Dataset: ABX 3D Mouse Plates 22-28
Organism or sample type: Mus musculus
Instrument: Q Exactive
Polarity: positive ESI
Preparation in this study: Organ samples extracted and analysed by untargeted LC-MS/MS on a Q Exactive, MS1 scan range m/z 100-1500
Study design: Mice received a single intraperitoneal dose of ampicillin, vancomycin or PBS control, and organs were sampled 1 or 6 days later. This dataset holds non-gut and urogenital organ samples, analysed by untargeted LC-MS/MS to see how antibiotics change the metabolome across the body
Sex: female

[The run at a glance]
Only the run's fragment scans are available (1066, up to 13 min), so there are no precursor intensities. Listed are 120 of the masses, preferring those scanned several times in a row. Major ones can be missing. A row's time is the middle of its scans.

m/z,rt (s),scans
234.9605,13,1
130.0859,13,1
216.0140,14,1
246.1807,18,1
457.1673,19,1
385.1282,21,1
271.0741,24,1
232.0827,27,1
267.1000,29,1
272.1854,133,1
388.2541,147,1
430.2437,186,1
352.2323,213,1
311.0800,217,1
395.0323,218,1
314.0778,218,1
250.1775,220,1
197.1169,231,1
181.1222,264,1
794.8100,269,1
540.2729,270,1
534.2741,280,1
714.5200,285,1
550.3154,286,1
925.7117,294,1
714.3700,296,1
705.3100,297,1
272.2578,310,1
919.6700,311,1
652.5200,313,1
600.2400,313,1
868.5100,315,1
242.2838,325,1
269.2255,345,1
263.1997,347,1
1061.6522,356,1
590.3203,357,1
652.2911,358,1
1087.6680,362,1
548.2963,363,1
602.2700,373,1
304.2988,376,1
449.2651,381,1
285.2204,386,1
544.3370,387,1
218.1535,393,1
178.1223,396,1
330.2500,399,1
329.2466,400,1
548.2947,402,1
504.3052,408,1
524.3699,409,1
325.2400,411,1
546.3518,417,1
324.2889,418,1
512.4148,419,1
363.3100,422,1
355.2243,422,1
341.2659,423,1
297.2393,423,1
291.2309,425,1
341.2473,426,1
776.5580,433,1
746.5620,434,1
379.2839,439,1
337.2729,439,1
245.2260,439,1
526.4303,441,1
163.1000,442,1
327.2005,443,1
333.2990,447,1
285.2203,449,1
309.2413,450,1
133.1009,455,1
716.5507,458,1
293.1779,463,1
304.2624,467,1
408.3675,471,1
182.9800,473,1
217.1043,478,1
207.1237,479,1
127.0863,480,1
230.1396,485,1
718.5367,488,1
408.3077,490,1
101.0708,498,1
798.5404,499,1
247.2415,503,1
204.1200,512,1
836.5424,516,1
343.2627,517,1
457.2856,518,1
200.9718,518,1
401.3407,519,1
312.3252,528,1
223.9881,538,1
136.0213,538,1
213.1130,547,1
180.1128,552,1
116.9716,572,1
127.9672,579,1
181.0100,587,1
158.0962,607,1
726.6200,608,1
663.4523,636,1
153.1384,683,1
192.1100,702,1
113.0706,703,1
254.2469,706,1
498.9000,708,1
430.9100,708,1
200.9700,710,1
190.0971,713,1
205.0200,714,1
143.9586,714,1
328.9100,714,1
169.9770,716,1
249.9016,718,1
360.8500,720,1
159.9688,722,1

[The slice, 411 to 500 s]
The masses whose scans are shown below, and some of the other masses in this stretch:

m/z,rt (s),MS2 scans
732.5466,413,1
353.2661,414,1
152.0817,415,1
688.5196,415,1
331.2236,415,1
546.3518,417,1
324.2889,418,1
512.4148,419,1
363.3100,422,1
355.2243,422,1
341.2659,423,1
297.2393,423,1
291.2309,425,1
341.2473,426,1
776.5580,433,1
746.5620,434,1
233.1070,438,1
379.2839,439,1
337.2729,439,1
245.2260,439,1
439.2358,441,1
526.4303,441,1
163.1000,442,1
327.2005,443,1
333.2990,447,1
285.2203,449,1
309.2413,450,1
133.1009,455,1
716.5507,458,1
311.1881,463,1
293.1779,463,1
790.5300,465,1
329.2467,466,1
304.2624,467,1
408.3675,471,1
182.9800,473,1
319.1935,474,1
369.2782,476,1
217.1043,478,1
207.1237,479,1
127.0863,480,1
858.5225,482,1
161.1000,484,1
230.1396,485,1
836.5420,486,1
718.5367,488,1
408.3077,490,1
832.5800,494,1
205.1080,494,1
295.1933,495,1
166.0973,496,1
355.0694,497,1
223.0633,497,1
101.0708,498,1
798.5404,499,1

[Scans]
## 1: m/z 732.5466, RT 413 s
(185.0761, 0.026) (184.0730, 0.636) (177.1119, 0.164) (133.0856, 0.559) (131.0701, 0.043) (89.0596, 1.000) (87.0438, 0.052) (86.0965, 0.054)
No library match. No confident formula. By mass alone: 133.0856 C6H13O3+, 89.0596 C4H9O2+, 87.0438 C4H7O2+, 86.0965 C5H12N+. Often a marker: 133.0856 (polyethylene glycol unit), 89.0596 (polyethylene glycol unit); isomers are possible.

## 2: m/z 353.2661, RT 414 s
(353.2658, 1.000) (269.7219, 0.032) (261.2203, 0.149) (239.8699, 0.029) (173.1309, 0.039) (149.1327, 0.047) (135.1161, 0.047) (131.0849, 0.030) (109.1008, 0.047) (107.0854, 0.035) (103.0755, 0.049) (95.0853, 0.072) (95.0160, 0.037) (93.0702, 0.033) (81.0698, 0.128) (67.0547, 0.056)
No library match. Formula candidates: C19H38NaO4+ 0.11. By mass alone: 149.1327 C11H17+, 135.1161 C10H15+, 131.0849 C10H11+, 109.1008 C8H13+, 107.0854 C8H11+, 103.0755 C5H11O2+, 95.0853 C7H11+, 93.0702 C7H9+, 81.0698 C6H9+, 67.0547 C5H7+.

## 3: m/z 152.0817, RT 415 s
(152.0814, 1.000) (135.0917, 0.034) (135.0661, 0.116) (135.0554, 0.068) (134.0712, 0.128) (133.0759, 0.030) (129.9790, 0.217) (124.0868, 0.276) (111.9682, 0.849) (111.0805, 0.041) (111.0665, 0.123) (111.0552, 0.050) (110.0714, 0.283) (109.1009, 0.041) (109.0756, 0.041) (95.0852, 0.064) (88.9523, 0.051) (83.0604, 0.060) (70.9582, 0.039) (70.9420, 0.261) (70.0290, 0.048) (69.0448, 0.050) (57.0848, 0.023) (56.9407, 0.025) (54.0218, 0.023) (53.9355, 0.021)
Ion formula probably C7H10N3O+. The call may need more than this one scan.

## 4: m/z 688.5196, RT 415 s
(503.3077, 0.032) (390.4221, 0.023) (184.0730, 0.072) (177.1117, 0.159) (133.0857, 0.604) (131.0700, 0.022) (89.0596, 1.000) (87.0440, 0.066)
Ion C34H74NO12+, likely [M+NH4]+ of C34H70O12; structure open. Likely class: Organooxygen compounds.
Ranked candidates for C34H70O12 [M+NH4]+: CCCCCCCCCCCCOCCOCCOCCOCCOCCOCCOCCOCCOCCOCCOCCO: 0.36; CCCCCCCCCCC(C)OCCOCCOCCOCCOCCOCCOCCOCCOCCOCCOCCO (in silico): 0.04; other: 0.60
Assigned peaks: 87.0440: C4H7O2+; 89.0596: C4H9O2+; 133.0857: C6H13O3+; 177.1117: C8H17O4+

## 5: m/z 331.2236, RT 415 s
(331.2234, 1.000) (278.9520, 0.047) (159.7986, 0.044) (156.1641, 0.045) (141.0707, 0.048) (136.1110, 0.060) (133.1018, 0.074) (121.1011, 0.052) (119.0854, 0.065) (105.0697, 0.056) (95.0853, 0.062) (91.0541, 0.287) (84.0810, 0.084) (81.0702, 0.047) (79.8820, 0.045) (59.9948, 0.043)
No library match. No confident formula. By mass alone: 121.1011 C9H13+, 119.0854 C9H11+, 105.0697 C8H9+, 95.0853 C7H11+, 91.0541 C7H7+, 84.0810 C5H10N+, 81.0702 C6H9+. Often a marker: 91.0541 (benzyl or tropylium), 84.0810 (lysine or pipecolate immonium); isomers are possible.

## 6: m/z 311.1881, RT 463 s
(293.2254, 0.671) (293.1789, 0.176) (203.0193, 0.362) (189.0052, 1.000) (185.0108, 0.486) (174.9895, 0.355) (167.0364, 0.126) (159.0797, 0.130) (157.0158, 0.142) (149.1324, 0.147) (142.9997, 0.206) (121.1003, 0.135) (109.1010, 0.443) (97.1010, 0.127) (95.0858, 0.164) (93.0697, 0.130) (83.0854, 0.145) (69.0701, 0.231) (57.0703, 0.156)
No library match. No confident formula. Losses from the precursor: H2O to 293.1789. By mass alone: 149.1324 C11H17+, 109.1010 C8H13+, 97.1010 C7H13+, 95.0858 C7H11+, 93.0697 C7H9+, 83.0854 C6H11+, 69.0701 C5H9+, 57.0703 C4H9+.

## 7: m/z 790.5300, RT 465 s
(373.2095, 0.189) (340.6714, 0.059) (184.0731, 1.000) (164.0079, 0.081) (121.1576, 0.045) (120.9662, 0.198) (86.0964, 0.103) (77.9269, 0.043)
Ion formula probably C43H78NNaO8P+.
Assigned peaks: 86.0964: C5H12N+; 164.0079: C2H8NNaO4P+

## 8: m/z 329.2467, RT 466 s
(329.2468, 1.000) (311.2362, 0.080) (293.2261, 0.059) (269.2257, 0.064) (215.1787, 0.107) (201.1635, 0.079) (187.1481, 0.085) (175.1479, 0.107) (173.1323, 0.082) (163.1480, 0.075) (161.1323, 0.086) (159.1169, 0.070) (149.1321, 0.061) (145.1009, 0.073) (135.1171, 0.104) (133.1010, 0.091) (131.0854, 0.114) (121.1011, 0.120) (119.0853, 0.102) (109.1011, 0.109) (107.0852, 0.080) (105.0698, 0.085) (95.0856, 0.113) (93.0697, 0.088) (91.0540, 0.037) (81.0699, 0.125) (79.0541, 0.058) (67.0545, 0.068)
Likely the lipid FA 22:5;O (C22H34O3, [M+H-H2O]+).
Assigned peaks: 67.0545: C5H7+; 79.0541: C6H7+; 81.0699: C6H9+; 91.0540: C7H7+; 93.0697: C7H9+; 95.0856: C7H11+; 105.0698: C8H9+; 107.0852: C8H11+; 109.1011: C8H13+; 119.0853: C9H11+; 121.1011: C9H13+; 131.0854: C10H11+; 133.1010: C10H13+; 135.1171: C10H15+; 145.1009: C11H13+; 149.1321: C11H17+; 159.1169: C12H15+; 161.1323: C12H17+; 163.1480: C12H19+; 173.1323: C13H17+; 175.1479: C13H19+; 187.1481: C14H19+; 201.1635: C15H21+; 215.1787: C16H23+; 269.2257: C20H29+ (loss of C2H4O2); 293.2261: C22H29+ (loss of 2 H2O); 311.2362: C22H31O+ (loss of H2O); 329.2468: C22H33O2+ precursor

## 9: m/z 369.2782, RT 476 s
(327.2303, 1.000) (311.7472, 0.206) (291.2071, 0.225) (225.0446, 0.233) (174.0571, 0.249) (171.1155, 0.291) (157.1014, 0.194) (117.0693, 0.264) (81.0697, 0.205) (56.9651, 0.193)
Ion formula probably C25H37O2+.
Ranked candidates for C25H36O2 [M+H]+: C=CCC=CCC=CCCCCCCCc1cccc(OCCC)c1C=O: 0.09; CC(C)C1(C)CC2CCC23C2(C)CCC4=C(COC4=O)C2CC2CC23C1C: 0.03; other: 0.88
Assigned peaks: 81.0697: C6H9+; 117.0693: C9H9+; 157.1014: C12H13+; 327.2303: C22H31O2+ (loss of C3H6)

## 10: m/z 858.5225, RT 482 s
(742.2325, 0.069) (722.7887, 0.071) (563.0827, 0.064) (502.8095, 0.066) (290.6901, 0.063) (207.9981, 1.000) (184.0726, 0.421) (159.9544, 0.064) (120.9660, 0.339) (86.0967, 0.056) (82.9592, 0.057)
Tentatively the lipid PS 40:6 (C46H78NO10P, [M+Na]+). This ion alone may not settle the call.
Assigned peaks: 86.0967: C5H12N+; 207.9981: C3H8NNaO6P+

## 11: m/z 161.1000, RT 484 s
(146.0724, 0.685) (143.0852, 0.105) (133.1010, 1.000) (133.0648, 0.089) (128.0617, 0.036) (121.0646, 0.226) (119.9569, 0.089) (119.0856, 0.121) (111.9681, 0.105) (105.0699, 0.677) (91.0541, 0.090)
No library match. No confident formula.

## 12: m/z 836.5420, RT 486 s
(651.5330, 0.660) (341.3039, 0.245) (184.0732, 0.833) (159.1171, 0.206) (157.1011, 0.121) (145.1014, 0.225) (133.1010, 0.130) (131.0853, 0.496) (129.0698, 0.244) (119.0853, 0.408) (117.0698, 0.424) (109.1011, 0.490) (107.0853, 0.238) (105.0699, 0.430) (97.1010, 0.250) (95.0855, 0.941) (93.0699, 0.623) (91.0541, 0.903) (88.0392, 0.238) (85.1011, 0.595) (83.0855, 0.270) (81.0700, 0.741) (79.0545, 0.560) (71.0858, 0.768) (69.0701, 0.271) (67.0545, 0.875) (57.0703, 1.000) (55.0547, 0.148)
Elutes with scan 10, and together they fit one molecule, C46H78NO10P, as [M+Na]+ there and [M+H]+ here. [M+H]+ of PS 40:6, C46H78NO10P (rule-based lipid annotation).
Assigned peaks: 55.0547: C4H7+; 57.0703: C4H9+; 67.0545: C5H7+; 69.0701: C5H9+; 71.0858: C5H11+; 79.0545: C6H7+; 81.0700: C6H9+; 83.0855: C6H11+; 85.1011: C6H13+; 88.0392: C3H6NO2+; 91.0541: C7H7+; 93.0699: C7H9+; 95.0855: C7H11+; 97.1010: C7H13+; 105.0699: C8H9+; 107.0853: C8H11+; 109.1011: C8H13+; 117.0698: C9H9+; 119.0853: C9H11+; 129.0698: C10H9+; 131.0853: C10H11+; 133.1010: C10H13+; 145.1014: C11H13+; 157.1011: C12H13+; 159.1171: C12H15+; 341.3039: C21H41O3+

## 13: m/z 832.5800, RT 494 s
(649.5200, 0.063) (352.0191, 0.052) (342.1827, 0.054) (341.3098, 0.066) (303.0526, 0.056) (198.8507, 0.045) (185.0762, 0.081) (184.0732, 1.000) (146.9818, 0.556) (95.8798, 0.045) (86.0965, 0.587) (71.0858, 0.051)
Ion C48H83NO8P+, likely [M+H]+ of C48H82NO8P; structure open. Likely class: Glycerophospholipids. A better scan would help confirm this.
Assigned peaks: 71.0858: C5H11+; 86.0965: C5H12N+; 184.0732: C5H15NO4P+; 342.1827: C17H29NO4P+; 649.5200: C43H69O4+

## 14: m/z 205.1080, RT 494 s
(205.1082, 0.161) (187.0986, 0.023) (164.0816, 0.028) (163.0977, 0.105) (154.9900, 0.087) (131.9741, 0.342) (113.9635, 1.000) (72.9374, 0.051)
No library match. No confident formula. Losses from the precursor: C2H2O to 163.0977. By mass alone: 163.0977 C8H11N4+.

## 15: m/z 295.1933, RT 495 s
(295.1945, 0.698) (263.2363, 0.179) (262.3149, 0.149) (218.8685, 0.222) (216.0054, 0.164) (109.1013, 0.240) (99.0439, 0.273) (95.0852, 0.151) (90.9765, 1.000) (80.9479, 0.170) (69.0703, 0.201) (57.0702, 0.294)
Ion formula probably C14H31O4S+.

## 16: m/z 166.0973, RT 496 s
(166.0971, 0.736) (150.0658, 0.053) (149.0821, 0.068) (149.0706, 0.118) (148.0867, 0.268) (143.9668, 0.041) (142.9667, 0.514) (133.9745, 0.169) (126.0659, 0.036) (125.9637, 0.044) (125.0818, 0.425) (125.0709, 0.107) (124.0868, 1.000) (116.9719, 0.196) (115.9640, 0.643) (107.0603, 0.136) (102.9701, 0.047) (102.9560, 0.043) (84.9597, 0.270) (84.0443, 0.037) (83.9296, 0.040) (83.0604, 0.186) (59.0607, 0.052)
Ion formula probably C8H12N3O+.

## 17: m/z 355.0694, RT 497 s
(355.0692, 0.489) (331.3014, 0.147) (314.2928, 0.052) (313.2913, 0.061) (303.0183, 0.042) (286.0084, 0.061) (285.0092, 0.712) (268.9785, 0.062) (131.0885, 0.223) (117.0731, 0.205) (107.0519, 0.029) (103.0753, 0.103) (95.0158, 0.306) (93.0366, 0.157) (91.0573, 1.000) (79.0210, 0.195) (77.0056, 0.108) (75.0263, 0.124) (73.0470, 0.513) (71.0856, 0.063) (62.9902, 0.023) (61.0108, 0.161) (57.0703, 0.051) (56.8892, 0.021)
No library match. No confident formula. By mass alone: 103.0753 C5H11O2+, 71.0856 C5H11+, 57.0703 C4H9+.

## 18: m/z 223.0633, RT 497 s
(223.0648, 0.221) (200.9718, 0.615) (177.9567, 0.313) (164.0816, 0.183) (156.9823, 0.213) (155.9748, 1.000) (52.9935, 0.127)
Likely inorganic or metal-containing ion.

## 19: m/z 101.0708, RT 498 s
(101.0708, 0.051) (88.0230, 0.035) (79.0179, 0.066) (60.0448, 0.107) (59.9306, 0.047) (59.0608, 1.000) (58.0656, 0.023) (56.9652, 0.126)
Ion C4H9N2O+, likely [M+H]+ of C4H8N2O; structure open.
Ranked candidates for C4H8N2O [M+H]+: N-(1-aminoethenyl)acetamide, C=C(N)NC(C)=O: 0.19; N-(methyliminomethyl)acetamide, CN=CNC(C)=O: 0.07; other: 0.74
Assigned peaks: 59.0608: C2H7N2+ (loss of C2H2O); 60.0448: C2H6NO+ (loss of C2H3N); 101.0708: C4H9N2O+ precursor

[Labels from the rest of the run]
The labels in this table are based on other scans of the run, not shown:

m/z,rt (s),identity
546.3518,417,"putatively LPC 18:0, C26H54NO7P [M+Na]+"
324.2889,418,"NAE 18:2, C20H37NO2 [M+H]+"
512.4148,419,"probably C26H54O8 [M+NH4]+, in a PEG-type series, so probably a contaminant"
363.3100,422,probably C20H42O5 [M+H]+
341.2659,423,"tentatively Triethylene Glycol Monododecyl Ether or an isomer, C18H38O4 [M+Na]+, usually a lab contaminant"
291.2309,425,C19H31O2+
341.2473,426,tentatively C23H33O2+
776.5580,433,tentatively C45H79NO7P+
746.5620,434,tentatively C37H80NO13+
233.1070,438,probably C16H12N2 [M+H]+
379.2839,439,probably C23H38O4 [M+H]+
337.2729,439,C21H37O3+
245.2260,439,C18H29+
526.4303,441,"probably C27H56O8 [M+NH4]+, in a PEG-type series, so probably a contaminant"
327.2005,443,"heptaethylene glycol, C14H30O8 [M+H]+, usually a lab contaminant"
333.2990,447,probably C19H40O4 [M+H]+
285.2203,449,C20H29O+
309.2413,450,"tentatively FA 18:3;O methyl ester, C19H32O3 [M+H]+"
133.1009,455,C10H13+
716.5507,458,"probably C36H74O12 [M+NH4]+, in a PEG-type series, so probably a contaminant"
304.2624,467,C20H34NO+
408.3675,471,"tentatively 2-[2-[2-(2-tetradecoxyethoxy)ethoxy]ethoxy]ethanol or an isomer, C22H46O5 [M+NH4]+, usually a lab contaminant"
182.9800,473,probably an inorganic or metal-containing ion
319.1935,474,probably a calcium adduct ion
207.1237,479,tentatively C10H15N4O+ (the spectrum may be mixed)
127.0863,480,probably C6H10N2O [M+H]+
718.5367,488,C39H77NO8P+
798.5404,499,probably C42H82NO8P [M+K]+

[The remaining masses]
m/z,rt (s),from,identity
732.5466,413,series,"probably an ethoxylated polymer, one of a series with steps of C2H4O"
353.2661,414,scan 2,no label
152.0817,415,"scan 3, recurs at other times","tentatively C7H10N3O+ (perhaps background, or a peak's tail)"
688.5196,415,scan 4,"probably C34H70O12 [M+NH4]+, in a PEG-type series, so probably a contaminant"
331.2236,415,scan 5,no label
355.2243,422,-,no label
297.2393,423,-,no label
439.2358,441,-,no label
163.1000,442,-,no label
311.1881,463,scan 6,no label
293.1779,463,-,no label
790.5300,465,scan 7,tentatively C43H78NNaO8P+
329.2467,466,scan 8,"likely FA 22:5;O, C22H34O3 [M+H-H2O]+"
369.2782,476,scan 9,tentatively C25H37O2+
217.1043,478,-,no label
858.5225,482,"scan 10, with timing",probably [M+Na]+ of the molecule that gives 836.5420 (PS 40:6)
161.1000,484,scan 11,no label
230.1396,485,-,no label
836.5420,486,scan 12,"PS 40:6, C46H78NO10P [M+H]+"
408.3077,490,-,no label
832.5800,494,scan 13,probably C48H82NO8P [M+H]+
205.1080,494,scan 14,no label
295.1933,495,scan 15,tentatively C14H31O4S+
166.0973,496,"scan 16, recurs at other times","tentatively C8H12N3O+ (perhaps background, or a peak's tail)"
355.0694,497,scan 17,no label
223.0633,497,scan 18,probably an inorganic or metal-containing ion
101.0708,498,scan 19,probably C4H8N2O [M+H]+

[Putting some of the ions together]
- At 486 s, 2 masses probably come from one molecule, PS 40:6 (C46H78NO10P): 836.5420 [M+H]+ and 858.5225 [M+Na]+.